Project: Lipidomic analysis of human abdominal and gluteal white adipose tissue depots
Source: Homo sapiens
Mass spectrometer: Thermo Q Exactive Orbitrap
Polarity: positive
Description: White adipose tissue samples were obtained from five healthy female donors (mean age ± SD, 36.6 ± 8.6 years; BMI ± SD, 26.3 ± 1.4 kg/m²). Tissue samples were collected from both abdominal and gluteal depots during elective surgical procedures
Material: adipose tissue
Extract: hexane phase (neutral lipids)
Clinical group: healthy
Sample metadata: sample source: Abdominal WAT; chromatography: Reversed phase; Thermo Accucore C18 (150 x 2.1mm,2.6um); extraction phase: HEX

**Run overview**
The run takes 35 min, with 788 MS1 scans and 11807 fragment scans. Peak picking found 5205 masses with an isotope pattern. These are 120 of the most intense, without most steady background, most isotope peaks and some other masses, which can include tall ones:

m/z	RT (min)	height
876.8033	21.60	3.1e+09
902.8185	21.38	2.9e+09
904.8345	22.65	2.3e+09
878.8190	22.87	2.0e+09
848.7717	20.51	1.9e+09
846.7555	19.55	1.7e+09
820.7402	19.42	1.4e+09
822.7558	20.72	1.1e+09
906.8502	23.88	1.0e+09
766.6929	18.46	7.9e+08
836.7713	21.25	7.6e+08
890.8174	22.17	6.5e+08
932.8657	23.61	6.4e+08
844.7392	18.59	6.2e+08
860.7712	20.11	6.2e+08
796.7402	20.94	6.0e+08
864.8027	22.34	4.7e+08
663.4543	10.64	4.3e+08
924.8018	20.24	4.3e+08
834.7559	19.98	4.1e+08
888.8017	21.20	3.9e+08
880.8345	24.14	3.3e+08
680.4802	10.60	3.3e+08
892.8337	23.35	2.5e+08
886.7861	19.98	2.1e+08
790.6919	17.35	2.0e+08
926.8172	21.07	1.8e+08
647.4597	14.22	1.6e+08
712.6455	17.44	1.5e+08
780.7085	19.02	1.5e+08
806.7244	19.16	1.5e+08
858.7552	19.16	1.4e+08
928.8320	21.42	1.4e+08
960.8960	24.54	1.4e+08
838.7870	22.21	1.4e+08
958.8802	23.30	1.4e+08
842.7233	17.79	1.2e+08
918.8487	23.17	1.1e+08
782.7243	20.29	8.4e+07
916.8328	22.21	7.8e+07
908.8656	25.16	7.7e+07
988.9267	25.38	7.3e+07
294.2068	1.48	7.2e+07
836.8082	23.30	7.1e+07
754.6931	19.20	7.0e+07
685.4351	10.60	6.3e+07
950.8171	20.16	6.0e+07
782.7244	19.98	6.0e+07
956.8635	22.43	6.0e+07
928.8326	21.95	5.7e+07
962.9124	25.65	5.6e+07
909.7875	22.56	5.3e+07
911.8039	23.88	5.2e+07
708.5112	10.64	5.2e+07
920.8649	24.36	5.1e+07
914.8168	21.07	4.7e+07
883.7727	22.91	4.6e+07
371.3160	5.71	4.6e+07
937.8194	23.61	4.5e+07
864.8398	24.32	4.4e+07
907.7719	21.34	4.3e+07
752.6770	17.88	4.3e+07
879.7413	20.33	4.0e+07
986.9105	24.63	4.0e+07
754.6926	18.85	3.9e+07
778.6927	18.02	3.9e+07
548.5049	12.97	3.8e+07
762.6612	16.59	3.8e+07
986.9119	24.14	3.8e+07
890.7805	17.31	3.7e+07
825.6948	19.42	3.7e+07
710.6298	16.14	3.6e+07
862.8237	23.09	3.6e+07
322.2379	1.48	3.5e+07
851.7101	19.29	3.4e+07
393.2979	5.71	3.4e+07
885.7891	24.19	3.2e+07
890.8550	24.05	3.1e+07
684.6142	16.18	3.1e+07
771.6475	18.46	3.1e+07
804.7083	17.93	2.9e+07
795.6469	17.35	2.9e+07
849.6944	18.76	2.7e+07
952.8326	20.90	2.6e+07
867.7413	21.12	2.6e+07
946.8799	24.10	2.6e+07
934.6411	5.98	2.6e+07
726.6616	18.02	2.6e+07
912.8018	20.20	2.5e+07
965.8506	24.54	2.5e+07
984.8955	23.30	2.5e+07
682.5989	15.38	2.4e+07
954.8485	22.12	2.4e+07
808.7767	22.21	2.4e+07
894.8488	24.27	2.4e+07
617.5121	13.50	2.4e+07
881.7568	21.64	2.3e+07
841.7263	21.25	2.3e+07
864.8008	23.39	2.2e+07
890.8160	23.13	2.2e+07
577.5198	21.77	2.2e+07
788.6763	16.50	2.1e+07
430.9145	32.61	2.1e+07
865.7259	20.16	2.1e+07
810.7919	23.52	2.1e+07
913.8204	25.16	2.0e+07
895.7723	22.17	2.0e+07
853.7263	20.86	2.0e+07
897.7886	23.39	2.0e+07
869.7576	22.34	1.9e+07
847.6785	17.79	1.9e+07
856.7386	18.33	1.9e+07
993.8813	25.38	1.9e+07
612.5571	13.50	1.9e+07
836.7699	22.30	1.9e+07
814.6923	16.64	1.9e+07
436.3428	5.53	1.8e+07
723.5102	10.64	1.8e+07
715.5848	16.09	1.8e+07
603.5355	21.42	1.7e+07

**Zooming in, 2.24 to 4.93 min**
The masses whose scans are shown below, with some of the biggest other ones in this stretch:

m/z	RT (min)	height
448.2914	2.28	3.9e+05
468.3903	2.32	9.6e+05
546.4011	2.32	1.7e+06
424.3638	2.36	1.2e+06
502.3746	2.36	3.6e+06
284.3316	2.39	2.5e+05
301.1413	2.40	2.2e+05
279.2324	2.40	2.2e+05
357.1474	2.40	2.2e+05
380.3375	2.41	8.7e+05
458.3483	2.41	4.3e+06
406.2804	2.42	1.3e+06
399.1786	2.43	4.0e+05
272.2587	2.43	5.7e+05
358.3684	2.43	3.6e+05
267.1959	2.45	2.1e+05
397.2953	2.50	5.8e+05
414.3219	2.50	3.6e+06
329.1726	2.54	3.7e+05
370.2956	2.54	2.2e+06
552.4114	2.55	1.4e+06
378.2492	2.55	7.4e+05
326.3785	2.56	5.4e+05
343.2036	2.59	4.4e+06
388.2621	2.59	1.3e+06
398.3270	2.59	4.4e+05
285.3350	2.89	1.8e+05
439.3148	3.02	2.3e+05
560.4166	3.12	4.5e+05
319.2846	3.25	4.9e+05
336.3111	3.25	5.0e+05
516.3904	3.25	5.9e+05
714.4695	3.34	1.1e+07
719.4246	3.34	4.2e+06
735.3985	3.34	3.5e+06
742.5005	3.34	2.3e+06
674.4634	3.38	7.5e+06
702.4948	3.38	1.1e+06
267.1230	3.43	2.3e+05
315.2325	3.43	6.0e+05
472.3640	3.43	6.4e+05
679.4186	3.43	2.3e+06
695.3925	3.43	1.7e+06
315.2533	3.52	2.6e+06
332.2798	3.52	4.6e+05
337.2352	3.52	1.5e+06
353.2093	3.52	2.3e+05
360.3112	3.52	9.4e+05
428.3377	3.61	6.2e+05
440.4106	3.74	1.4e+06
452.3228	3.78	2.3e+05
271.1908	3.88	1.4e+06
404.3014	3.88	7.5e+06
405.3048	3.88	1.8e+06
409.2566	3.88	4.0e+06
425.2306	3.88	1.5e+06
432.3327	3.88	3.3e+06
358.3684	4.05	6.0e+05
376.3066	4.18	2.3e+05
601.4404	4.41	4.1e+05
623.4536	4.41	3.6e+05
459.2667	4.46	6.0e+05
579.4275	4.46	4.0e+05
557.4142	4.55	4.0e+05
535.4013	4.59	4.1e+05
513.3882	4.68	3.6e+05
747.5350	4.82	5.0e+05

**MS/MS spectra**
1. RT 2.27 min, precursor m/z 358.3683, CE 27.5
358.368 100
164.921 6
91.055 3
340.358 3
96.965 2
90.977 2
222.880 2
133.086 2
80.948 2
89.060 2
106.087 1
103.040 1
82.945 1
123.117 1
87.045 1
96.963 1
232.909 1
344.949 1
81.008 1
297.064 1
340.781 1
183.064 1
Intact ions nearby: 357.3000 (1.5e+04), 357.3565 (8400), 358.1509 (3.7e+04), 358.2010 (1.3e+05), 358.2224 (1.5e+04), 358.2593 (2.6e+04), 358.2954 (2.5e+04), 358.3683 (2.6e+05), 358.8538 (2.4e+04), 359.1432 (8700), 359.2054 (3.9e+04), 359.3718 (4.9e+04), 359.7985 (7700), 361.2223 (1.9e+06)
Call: The ion is C22H48NO2+. The spectrum may be mixed.

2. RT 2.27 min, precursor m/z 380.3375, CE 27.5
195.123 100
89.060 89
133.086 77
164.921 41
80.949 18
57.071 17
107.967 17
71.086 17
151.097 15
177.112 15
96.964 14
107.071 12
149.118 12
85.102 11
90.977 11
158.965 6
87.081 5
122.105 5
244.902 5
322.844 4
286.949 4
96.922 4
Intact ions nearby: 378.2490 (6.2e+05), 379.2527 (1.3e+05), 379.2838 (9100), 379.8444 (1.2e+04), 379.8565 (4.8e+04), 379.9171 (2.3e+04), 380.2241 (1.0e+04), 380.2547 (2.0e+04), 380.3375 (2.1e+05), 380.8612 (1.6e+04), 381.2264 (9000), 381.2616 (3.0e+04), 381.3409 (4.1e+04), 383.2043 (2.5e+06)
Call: [M+NH4]+ of C20H42O5; a weak lead is 3,6,9,12-Tetraoxatetracosan-1-ol, CCCCCCCCCCCCOCCOCCOCCOCCO or something close to it.
Annotated peaks:
  195.123: C8H19O5+
  151.097: C6H15O4+
  149.118: C7H17O3+
  107.071: C4H11O3+
  87.081: C5H11O+
  85.102: C6H13+
  71.086: C5H11+
  57.071: C4H9+

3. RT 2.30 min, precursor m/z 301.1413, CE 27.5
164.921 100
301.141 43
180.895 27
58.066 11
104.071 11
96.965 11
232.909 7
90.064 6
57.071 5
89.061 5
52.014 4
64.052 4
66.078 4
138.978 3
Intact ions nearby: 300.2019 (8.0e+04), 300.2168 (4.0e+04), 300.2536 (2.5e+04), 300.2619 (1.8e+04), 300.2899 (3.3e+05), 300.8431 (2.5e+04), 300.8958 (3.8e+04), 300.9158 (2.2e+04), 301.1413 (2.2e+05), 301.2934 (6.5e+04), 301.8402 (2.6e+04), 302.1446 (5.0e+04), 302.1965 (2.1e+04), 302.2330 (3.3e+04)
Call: The ion is C16H22NaO4+. Another ion of the same compound would help confirm this. Some main peaks are unassigned, so the spectrum may be mixed. The spectrum may be mixed.

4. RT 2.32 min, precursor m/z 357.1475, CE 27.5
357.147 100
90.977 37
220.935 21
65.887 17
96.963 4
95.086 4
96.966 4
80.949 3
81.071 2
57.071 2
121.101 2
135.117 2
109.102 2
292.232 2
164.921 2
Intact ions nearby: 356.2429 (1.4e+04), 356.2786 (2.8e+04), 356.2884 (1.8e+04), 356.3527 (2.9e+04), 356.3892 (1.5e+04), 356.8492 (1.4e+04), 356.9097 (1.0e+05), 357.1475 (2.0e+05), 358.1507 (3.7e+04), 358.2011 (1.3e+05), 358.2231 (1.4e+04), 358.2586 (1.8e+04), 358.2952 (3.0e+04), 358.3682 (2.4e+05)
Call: Low-mass fragments fit 109.102 C8H13+, 95.086 C7H11+, 81.071 C6H9+.

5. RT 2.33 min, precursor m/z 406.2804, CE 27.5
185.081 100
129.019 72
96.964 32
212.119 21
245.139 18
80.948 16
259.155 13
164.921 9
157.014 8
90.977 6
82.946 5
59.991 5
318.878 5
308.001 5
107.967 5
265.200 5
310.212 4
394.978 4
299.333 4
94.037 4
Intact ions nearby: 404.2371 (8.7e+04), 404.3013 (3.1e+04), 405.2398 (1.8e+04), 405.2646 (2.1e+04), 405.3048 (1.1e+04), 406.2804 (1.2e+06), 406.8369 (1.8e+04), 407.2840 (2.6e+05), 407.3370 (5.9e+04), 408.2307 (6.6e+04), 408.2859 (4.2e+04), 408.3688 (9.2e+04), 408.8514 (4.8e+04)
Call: C20H40NO7+; most likely C20H36O7 as [M+NH4]+. No structure assigned. A better scan would help confirm this.
Annotated peaks:
  259.155: C13H23O5+
  245.139: C12H21O5+
  185.081: C9H13O4+
  157.014: C6H5O5+
  129.019: C5H5O4+
Candidates for C20H36O7 [M+NH4]+, with the chance of each:
  CCCCCCOC(=O)C(O)(CC(=O)OCCCC)CC(=O)OCCCC, p=0.16
  CCCCCCOC(=O)CC(O)(CC(=O)OCCCC)C(=O)OCCCC (in silico), p=0.09
  not listed, p=0.75

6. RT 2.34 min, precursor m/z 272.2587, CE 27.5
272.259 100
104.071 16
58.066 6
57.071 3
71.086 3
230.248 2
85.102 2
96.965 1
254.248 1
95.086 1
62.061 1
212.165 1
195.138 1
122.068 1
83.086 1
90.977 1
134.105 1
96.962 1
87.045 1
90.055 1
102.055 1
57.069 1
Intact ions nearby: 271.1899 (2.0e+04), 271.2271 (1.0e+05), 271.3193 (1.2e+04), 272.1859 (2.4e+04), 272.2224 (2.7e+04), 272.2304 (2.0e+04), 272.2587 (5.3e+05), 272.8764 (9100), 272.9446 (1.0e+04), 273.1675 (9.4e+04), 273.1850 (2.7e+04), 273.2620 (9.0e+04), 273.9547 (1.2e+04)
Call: Likely 2-(Dodecyldimethylammonio)acetate, CCCCCCCCCCCC[N+](C)(C)CC(=O)[O-] or a close isomer (C16H33NO2, [M+H]+).
Annotated peaks:
  272.259: C16H34NO2+ precursor
  254.248: C16H32NO+ (loss of H2O)
  230.248: C14H32NO+ (loss of C2H2O)
  104.071: C4H10NO2+
  95.086: C7H11+
  85.102: C6H13+
  71.086: C5H11+
  62.061: C2H8NO+
  58.066: C3H8N+
  57.071: C4H9+

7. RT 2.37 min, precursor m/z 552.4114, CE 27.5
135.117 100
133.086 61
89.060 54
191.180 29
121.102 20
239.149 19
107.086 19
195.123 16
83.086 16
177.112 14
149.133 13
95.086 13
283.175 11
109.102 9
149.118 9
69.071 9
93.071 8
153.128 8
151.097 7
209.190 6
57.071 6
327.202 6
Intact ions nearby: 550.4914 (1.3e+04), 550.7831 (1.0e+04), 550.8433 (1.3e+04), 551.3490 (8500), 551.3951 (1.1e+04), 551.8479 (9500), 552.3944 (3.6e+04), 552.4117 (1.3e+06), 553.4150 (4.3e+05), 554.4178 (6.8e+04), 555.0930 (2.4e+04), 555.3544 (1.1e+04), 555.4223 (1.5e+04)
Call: Ion formula probably C28H58NO9+.
Annotated peaks:
  327.202: C14H31O8+
  239.149: C10H23O6+
  209.190: C14H25O+
  195.123: C8H19O5+
  191.180: C14H23+
  177.112: C8H17O4+
  153.128: C10H17O+
  151.097: C6H15O4+
  149.133: C11H17+
  149.118: C7H17O3+
  133.086: C6H13O3+
  109.102: C8H13+
  107.086: C8H11+
  95.086: C7H11+
  93.071: C7H9+
  89.060: C4H9O2+
  83.086: C6H11+
  69.071: C5H9+
  57.071: C4H9+

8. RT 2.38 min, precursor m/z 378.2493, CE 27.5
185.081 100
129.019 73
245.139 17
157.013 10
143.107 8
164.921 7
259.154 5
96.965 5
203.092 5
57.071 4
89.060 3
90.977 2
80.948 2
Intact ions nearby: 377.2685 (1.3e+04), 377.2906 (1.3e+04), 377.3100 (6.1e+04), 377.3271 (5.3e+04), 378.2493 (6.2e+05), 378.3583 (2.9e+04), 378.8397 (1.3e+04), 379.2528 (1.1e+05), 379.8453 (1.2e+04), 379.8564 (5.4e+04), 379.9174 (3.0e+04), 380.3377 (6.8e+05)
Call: [M+NH4]+ of C18H32O7, probably Tributyl citrate, CCCCOC(=O)CC(O)(CC(=O)OCCCC)C(=O)OCCCC.
Annotated peaks:
  259.154: C13H23O5+
  245.139: C12H21O5+
  203.092: C9H15O5+
  185.081: C9H13O4+
  157.013: C6H5O5+
  143.107: C8H15O2+
  129.019: C5H5O4+
  57.071: C4H9+
Candidates for C18H32O7 [M+NH4]+, with the chance of each:
  Tributyl citrate, CCCCOC(=O)CC(O)(CC(=O)OCCCC)C(=O)OCCCC, p=0.72
  tris(2-methylpropyl) 2-hydroxypropane-1,2,3-tricarboxylate, CC(C)COC(=O)CC(O)(CC(=O)OCC(C)C)C(=O)OCC(C)C, p=0.05
  dibutyl 2-(1-butylperoxyethenyl)-2-hydroxybutanedioate, C=C(OOCCCC)C(O)(CC(=O)OCCCC)C(=O)OCCCC, p=0.03
  not listed, p=0.20

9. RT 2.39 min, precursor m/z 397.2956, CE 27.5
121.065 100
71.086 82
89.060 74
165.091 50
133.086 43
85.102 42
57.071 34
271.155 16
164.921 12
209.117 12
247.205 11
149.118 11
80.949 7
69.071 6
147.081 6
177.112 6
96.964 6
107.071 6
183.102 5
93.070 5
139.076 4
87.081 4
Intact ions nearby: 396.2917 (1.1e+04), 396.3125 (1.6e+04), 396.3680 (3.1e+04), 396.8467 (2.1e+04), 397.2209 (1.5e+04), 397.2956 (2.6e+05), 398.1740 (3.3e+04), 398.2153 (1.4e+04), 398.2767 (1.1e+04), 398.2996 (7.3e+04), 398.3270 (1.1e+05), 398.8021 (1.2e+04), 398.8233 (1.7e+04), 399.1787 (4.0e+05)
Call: C23H41O5+; most likely C23H40O5 as [M+H]+. No structure assigned.
Annotated peaks:
  271.155: C14H23O5+
  209.117: C12H17O3+
  183.102: C10H15O3+
  165.091: C10H13O2+
  149.118: C7H17O3+
  147.081: C10H11O+
  139.076: C8H11O2+
  121.065: C8H9O+
  107.071: C4H11O3+
  93.070: C7H9+
  87.081: C5H11O+
  85.102: C6H13+
  71.086: C5H11+
  69.071: C5H9+
  57.071: C4H9+
Candidates for C23H40O5 [M+H]+, with the chance of each:
  CCCCCCC(C)(C)c1ccc(OCCOCCOCCOCCO)cc1, p=0.17
  nonoxynol 4, CCCCCCCCCc1ccc(OCCOCCOCCOCCO)cc1, p=0.15
  not listed, p=0.68

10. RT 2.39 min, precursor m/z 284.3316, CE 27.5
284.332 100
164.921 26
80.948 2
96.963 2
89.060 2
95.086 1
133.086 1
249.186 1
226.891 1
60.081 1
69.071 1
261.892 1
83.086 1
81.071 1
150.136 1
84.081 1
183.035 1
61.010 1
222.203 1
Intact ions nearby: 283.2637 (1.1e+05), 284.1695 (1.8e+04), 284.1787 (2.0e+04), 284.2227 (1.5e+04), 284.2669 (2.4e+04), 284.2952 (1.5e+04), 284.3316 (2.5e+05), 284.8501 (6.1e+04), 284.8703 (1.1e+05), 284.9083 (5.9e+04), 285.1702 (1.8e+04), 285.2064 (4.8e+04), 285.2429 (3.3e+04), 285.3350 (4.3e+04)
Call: Ion formula probably C19H42N+. The call may need more than this one scan.

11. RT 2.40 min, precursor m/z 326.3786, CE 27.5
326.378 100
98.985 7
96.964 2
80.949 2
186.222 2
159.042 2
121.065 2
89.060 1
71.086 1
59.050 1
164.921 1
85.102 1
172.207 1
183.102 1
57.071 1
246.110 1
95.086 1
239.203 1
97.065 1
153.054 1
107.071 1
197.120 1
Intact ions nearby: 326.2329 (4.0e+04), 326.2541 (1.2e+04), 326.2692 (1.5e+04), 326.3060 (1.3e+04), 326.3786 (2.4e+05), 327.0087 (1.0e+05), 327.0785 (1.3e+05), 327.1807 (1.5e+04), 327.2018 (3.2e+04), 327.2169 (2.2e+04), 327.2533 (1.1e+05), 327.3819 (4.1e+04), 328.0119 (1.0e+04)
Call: Ion formula probably C22H48N+.

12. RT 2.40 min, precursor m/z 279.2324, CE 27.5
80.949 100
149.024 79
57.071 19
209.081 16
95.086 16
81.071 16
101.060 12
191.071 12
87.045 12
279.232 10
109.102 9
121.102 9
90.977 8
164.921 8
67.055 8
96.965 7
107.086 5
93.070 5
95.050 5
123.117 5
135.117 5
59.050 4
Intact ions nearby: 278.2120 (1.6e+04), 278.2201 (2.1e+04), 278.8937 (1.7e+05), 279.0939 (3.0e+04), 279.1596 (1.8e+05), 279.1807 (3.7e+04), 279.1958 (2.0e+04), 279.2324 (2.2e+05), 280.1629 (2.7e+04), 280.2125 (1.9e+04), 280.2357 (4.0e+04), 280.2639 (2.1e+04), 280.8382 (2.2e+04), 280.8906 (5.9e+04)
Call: The ion is C18H31O2+. A better scan would help confirm this. Some main peaks are unassigned, so the spectrum may be mixed. The spectrum may be mixed.

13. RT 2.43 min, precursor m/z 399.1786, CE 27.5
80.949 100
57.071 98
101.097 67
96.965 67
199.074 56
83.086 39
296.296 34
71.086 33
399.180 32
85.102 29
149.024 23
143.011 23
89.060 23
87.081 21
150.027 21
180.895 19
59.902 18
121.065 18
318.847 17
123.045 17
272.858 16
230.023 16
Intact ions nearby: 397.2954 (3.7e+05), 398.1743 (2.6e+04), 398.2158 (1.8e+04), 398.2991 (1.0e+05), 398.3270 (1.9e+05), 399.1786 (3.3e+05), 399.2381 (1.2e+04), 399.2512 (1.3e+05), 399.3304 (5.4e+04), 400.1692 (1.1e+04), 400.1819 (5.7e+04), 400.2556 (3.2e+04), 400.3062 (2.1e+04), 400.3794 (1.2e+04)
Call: The ion is C18H32KO7+. Another ion of the same compound would help confirm this.
Annotated peaks:
  399.180: C18H32KO7+ precursor
  199.074: C8H16KO3+
  149.024: C8H5O3+
  143.011: C4H8KO3+
  123.045: C7H7O2+
  121.065: C8H9O+
  101.097: C6H13O+
  89.060: C4H9O2+
  87.081: C5H11O+
  85.102: C6H13+
  83.086: C6H11+
  71.086: C5H11+
  57.071: C4H9+

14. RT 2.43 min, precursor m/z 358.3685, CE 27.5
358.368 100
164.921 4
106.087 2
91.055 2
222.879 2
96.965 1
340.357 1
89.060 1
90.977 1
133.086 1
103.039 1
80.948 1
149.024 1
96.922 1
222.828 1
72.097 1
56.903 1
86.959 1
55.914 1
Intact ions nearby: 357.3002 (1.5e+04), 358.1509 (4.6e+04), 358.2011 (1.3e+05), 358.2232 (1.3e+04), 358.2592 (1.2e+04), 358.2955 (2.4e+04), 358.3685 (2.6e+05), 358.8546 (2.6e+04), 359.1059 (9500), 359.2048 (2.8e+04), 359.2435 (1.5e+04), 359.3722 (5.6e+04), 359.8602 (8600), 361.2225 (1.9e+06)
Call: Ion formula probably C22H48NO2+. The call may need more than this one scan. The spectrum may be mixed.

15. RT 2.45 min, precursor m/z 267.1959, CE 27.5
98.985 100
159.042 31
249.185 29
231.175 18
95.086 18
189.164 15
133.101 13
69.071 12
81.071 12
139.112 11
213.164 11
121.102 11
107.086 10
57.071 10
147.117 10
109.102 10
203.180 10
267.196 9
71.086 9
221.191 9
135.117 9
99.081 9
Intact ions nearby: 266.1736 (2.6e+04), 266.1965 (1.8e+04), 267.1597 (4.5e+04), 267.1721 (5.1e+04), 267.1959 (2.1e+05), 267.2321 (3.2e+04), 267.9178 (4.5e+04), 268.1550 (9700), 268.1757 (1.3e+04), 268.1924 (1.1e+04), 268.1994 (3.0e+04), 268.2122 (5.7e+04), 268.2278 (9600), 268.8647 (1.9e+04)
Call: The ion is C16H27O3+.
Annotated peaks:
  267.196: C16H27O3+ precursor
  249.185: C16H25O2+ (loss of H2O)
  231.175: C16H23O+ (loss of 2 H2O)
  221.191: C15H25O+ (loss of CH2O2)
  213.164: C16H21+ (loss of 3 H2O)
  203.180: C15H23+ (loss of CH2O2 + H2O)
  189.164: C14H21+ (loss of C2H6O3)
  147.117: C11H15+
  139.112: C9H15O+
  133.101: C10H13+
  109.102: C8H13+
  107.086: C8H11+
  99.081: C6H11O+
  95.086: C7H11+
  81.071: C6H9+
  71.086: C5H11+
  69.071: C5H9+
  57.071: C4H9+

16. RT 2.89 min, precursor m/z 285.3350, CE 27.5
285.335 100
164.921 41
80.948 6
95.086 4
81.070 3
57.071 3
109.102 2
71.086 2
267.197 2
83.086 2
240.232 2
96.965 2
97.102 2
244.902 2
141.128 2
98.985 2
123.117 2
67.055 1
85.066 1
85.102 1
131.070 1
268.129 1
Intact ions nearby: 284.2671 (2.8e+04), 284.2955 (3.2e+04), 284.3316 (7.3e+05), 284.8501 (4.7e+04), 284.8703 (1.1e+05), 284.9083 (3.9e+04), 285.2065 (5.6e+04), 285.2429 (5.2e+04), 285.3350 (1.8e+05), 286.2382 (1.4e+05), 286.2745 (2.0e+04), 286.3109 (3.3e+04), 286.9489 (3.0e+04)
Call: Low-mass fragments fit 83.086 C6H11+, 81.070 C6H9+, 71.086 C5H11+, 57.071 C4H9+. The spectrum may be mixed.

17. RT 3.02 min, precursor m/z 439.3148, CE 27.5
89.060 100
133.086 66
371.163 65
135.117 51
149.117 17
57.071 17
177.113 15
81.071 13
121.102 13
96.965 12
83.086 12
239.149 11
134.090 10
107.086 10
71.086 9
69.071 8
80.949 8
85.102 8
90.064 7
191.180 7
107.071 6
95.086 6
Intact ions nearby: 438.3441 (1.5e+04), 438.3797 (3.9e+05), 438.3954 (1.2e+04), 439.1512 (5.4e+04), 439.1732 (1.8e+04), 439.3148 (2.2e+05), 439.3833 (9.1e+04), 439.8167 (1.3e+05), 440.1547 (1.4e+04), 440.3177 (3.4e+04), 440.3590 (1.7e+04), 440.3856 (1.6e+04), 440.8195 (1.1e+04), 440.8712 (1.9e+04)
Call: Low-mass fragments fit 149.117 C7H17O3+, 133.086 C6H13O3+, 107.086 C8H11+, 107.071 C4H11O3+, 95.086 C7H11+, 89.060 C4H9O2+, 85.102 C6H13+, 83.086 C6H11+, 81.071 C6H9+, 71.086 C5H11+, 69.071 C5H9+, 57.071 C4H9+. Possible markers: 133.086 (polyethylene glycol unit), 89.060 (polyethylene glycol unit).

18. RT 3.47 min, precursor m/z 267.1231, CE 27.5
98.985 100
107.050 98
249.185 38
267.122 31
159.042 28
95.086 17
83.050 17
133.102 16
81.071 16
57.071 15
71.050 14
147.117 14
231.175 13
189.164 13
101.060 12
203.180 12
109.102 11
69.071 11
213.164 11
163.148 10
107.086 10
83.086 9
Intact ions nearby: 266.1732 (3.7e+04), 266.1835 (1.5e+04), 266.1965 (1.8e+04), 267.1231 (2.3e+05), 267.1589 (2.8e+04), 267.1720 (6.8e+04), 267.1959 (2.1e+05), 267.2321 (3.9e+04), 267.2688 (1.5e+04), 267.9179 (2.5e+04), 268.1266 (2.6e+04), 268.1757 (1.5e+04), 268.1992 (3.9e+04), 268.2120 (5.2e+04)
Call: Ion formula probably C14H19O5+. May be an in-source fragment. The spectrum may be mixed.
Annotated peaks:
  267.122: C14H19O5+ precursor
  147.117: C11H15+
  133.102: C10H13+
  109.102: C8H13+
  107.086: C8H11+
  107.050: C7H7O+
  101.060: C5H9O2+
  95.086: C7H11+
  83.086: C6H11+
  83.050: C5H7O+
  81.071: C6H9+
  71.050: C4H7O+
  69.071: C5H9+
  57.071: C4H9+

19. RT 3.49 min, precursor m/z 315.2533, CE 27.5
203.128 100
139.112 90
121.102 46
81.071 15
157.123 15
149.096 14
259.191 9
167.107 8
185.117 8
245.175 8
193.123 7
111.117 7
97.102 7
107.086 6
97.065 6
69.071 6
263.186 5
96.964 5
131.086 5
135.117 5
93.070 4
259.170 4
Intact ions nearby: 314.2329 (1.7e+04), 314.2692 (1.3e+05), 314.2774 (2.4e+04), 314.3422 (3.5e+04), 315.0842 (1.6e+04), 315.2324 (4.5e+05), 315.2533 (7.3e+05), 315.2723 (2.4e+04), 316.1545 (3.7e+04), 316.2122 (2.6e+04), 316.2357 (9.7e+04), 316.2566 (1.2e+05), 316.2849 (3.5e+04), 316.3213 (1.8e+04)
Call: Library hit: Dibutyl sebacate; C18H34O4; [M+H]+; CCCCOC(=O)CCCCCCCCC(=O)OCCCC.
Annotated peaks:
  259.191: C14H27O4+ (loss of C4H8)
  203.128: C10H19O4+
  185.117: C10H17O3+
  167.107: C10H15O2+
  157.123: C9H17O2+
  149.096: C10H13O+
  139.112: C9H15O+
  131.086: C10H11+
  111.117: C8H15+
  107.086: C8H11+
  97.102: C7H13+
  97.065: C6H9O+
  93.070: C7H9+
  81.071: C6H9+
  69.071: C5H9+

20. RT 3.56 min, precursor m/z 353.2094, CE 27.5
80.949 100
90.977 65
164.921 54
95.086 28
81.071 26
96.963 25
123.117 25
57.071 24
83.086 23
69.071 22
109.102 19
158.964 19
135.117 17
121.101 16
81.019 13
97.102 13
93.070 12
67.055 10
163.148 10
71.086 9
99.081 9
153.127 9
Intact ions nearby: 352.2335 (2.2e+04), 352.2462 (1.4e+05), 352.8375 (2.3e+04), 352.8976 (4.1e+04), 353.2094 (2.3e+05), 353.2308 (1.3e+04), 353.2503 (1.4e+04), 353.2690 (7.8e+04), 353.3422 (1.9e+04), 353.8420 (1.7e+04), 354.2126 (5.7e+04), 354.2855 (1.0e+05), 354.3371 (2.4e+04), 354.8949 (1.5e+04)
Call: Comes out with scan 19, and the two masses fit one molecule, C18H34O4, as [M+H]+ there and [M+K]+ here. The ion is then C18H34KO4+.

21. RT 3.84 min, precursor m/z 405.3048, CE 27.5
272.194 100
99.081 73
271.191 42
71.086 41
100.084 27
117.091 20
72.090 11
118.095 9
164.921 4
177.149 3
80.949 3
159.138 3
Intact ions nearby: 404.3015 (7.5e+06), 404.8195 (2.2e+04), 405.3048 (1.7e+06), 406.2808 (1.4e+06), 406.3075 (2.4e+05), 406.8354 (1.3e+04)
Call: The ion is C21H42NO6+. What was isolated is the M+1 isotope of that ion.

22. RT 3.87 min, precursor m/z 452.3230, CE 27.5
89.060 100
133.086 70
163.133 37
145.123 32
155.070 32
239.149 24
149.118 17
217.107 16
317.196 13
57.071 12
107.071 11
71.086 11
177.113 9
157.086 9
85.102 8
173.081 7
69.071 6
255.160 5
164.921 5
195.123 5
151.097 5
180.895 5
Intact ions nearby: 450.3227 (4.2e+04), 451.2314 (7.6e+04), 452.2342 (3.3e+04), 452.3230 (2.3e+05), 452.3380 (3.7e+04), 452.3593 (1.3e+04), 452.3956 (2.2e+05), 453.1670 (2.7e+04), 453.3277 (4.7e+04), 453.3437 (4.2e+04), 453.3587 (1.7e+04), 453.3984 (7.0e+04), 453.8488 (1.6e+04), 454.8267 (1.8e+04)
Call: [M+NH4]+ of C22H42O8, probably Bis[2-(2-butoxyethoxy)ethyl] hexandioate, CCCCOCCOCCOC(=O)CCCCC(=O)OCCOCCOCCCC. The spectrum may be mixed.
Annotated peaks:
  239.149: C10H23O6+
  217.107: C10H17O5+
  195.123: C8H19O5+
  177.113: C8H17O4+
  173.081: C8H13O4+
  163.133: C8H19O3+
  157.086: C8H13O3+
  155.070: C8H11O3+
  151.097: C6H15O4+
  149.118: C7H17O3+
  145.123: C8H17O2+
  133.086: C6H13O3+
  107.071: C4H11O3+
  89.060: C4H9O2+
  85.102: C6H13+
  71.086: C5H11+
  69.071: C5H9+
  57.071: C4H9+
Candidates for C22H42O8 [M+NH4]+, with the chance of each:
  Bis[2-(2-butoxyethoxy)ethyl] hexandioate, CCCCOCCOCCOC(=O)CCCCC(=O)OCCOCCOCCCC, p=0.71
  not listed, p=0.29

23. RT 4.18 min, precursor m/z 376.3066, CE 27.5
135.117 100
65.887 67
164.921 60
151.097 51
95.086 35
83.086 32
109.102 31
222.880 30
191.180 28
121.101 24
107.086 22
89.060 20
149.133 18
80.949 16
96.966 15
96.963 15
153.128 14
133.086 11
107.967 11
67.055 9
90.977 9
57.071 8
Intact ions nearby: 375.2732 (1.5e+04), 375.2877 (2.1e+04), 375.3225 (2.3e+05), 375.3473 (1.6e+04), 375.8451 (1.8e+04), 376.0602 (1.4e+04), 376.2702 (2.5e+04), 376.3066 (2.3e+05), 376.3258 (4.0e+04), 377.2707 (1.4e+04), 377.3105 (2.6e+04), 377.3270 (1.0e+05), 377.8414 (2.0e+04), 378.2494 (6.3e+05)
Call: Ion formula probably C20H42NO5+.
Annotated peaks:
  191.180: C14H23+
  153.128: C10H17O+
  151.097: C6H15O4+
  149.133: C11H17+
  109.102: C8H13+
  107.086: C8H11+
  95.086: C7H11+
  83.086: C6H11+
  67.055: C5H7+
  57.071: C4H9+

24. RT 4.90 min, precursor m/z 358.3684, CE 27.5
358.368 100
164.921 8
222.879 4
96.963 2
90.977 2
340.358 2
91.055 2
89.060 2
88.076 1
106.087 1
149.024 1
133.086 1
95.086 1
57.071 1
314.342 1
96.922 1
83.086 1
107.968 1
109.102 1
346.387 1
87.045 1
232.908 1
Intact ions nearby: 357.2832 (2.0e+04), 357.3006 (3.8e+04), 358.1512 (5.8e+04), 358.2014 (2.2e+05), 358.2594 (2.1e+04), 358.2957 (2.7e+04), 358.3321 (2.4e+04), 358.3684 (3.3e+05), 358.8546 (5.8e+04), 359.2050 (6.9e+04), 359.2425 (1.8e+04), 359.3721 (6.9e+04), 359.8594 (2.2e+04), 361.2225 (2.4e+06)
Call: The ion is C22H48NO2+. The spectrum may be mixed.

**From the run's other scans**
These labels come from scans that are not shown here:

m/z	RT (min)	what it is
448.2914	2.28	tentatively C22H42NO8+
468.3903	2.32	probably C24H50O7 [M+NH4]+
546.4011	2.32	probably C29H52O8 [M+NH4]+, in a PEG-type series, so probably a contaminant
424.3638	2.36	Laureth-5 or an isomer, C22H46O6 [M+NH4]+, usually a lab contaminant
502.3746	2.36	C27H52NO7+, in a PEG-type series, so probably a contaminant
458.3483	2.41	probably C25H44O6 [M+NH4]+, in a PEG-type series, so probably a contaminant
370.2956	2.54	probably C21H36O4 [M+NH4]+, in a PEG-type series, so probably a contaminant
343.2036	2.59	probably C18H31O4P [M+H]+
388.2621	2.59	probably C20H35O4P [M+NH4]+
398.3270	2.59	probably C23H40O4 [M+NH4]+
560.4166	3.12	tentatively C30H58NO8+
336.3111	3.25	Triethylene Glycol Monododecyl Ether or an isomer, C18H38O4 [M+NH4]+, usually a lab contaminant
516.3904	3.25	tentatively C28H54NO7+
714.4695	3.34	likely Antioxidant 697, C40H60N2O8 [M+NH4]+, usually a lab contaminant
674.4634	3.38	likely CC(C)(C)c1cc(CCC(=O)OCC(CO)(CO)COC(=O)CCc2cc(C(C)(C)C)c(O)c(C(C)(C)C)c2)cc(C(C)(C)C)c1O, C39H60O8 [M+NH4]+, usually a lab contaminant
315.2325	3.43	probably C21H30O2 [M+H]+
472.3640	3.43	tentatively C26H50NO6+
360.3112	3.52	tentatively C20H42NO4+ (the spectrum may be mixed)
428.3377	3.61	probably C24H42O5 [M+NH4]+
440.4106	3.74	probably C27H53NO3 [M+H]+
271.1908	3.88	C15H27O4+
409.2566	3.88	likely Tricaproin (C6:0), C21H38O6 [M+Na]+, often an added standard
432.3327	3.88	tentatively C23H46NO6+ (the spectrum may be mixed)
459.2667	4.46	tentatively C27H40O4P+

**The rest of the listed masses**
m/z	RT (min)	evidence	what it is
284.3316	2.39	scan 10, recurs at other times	tentatively C19H42N+ (perhaps background, or a peak's tail)
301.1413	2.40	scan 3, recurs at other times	probably C16H22NaO4+ (the spectrum may be mixed) (perhaps background, or a peak's tail)
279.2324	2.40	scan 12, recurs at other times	probably C18H31O2+ (the spectrum may be mixed) (perhaps background, or a peak's tail)
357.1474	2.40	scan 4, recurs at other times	unlabelled (perhaps background, or a peak's tail)
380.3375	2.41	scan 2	tentatively 3,6,9,12-Tetraoxatetracosan-1-ol or an isomer, C20H42O5 [M+NH4]+, usually a lab contaminant
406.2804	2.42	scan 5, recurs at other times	probably C20H36O7 [M+NH4]+ (perhaps background, or a peak's tail)
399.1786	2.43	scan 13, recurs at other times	probably C18H32KO7+ (perhaps background, or a peak's tail)
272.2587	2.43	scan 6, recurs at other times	likely 2-(Dodecyldimethylammonio)acetate or an isomer, C16H33NO2 [M+H]+, usually a lab contaminant (perhaps background, or a peak's tail)
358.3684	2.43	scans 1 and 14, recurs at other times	probably C22H48NO2+ (the spectrum may be mixed) (perhaps background, or a peak's tail)
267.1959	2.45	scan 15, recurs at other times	C16H27O3+ (perhaps background, or a peak's tail)
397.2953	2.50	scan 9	probably C23H40O5 [M+H]+
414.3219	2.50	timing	probably [M+NH4]+ of the molecule that gives 397.2953 (C23H40O5)
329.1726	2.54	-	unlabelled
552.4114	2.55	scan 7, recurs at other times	tentatively C28H58NO9+ (perhaps background, or a peak's tail)
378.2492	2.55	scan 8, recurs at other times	likely Tributyl citrate, C18H32O7 [M+NH4]+, usually a lab contaminant (perhaps background, or a peak's tail)
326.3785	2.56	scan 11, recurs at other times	tentatively C22H48N+ (perhaps background, or a peak's tail)
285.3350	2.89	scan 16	unlabelled
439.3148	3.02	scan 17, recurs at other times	unlabelled (perhaps background, or a peak's tail)
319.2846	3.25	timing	probably [M+H]+ of the molecule that gives 336.3111 (Triethylene Glycol Monododecyl Ether or an isomer), usually a lab contaminant
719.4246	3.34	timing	probably [M+Na]+ of the molecule that gives 714.4695 (likely Antioxidant 697), usually a lab contaminant
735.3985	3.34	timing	probably [M+K]+ of the molecule that gives 714.4695 (likely Antioxidant 697), usually a lab contaminant
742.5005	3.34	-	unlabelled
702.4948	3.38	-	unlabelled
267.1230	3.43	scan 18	tentatively C14H19O5+ (the spectrum may be mixed)
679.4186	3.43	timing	probably [M+Na]+ of the molecule that gives 674.4634 (C39H60O8), usually a lab contaminant
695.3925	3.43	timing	probably [M+K]+ of the molecule that gives 674.4634 (C39H60O8), usually a lab contaminant
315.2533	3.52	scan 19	putatively Dibutyl sebacate, C18H34O4 [M+H]+, usually a lab contaminant
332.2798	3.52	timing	probably [M+NH4]+ of the molecule that gives 315.2533 (putatively Dibutyl sebacate), usually a lab contaminant
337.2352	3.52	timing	probably [M+Na]+ of the molecule that gives 315.2533 (putatively Dibutyl sebacate), usually a lab contaminant
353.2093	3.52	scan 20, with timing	probably [M+K]+ of the molecule that gives 315.2533 (putatively Dibutyl sebacate), usually a lab contaminant
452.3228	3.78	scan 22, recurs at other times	likely Bis[2-(2-butoxyethoxy)ethyl] hexandioate, C22H42O8 [M+NH4]+ (the spectrum may be mixed), usually a lab contaminant (perhaps background, or a peak's tail)
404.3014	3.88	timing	probably [M+NH4]+ of the molecule that gives 409.2566 (likely Tricaproin (C6:0)), often an added standard
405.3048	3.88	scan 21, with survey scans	probably an isotope peak of 404.3014
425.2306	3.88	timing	probably [M+K]+ of the molecule that gives 409.2566 (likely Tricaproin (C6:0)), often an added standard
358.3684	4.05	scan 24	probably C22H48NO2+ (the spectrum may be mixed)
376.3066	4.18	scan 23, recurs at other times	tentatively C20H42NO5+ (perhaps background, or a peak's tail)
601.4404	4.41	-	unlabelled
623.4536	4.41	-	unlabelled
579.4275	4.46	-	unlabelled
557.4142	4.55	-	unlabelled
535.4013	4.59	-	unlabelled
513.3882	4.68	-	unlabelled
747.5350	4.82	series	likely an ethoxylated polymer, one of a series with steps of C2H4O

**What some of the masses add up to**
- At 2.50 min, 2 masses probably come from one molecule, C23H40O5: 397.2953 [M+H]+ and 414.3219 [M+NH4]+.
- At 3.25 min, 2 masses probably come from one molecule, Triethylene Glycol Monododecyl Ether or an isomer (C18H38O4), usually a lab contaminant: 336.3111 [M+NH4]+ and 319.2846 [M+H]+.
- At 3.34 min, 3 masses probably come from one molecule, likely Antioxidant 697 (C40H60N2O8), usually a lab contaminant: 714.4695 [M+NH4]+, 719.4246 [M+Na]+ and 735.3985 [M+K]+.
- At 3.38 min, 3 masses probably come from one molecule, likely CC(C)(C)c1cc(CCC(=O)OCC(CO)(CO)COC(=O)CCc2cc(C(C)(C)C)c(O)c(C(C)(C)C)c2)cc(C(C)(C)C)c1O (C39H60O8), usually a lab contaminant: 674.4634 [M+NH4]+, 679.4186 [M+Na]+ and 695.3925 [M+K]+.
- At 3.52 min, 4 masses probably come from one molecule, putatively Dibutyl sebacate (C18H34O4), usually a lab contaminant: 315.2533 [M+H]+, 337.2352 [M+Na]+, 332.2798 [M+NH4]+ and 353.2093 [M+K]+.
- At 3.88 min, 3 masses probably come from one molecule, likely Tricaproin (C6:0) (C21H38O6), often an added standard: 409.2566 [M+Na]+, 404.3014 [M+NH4]+ and 425.2306 [M+K]+.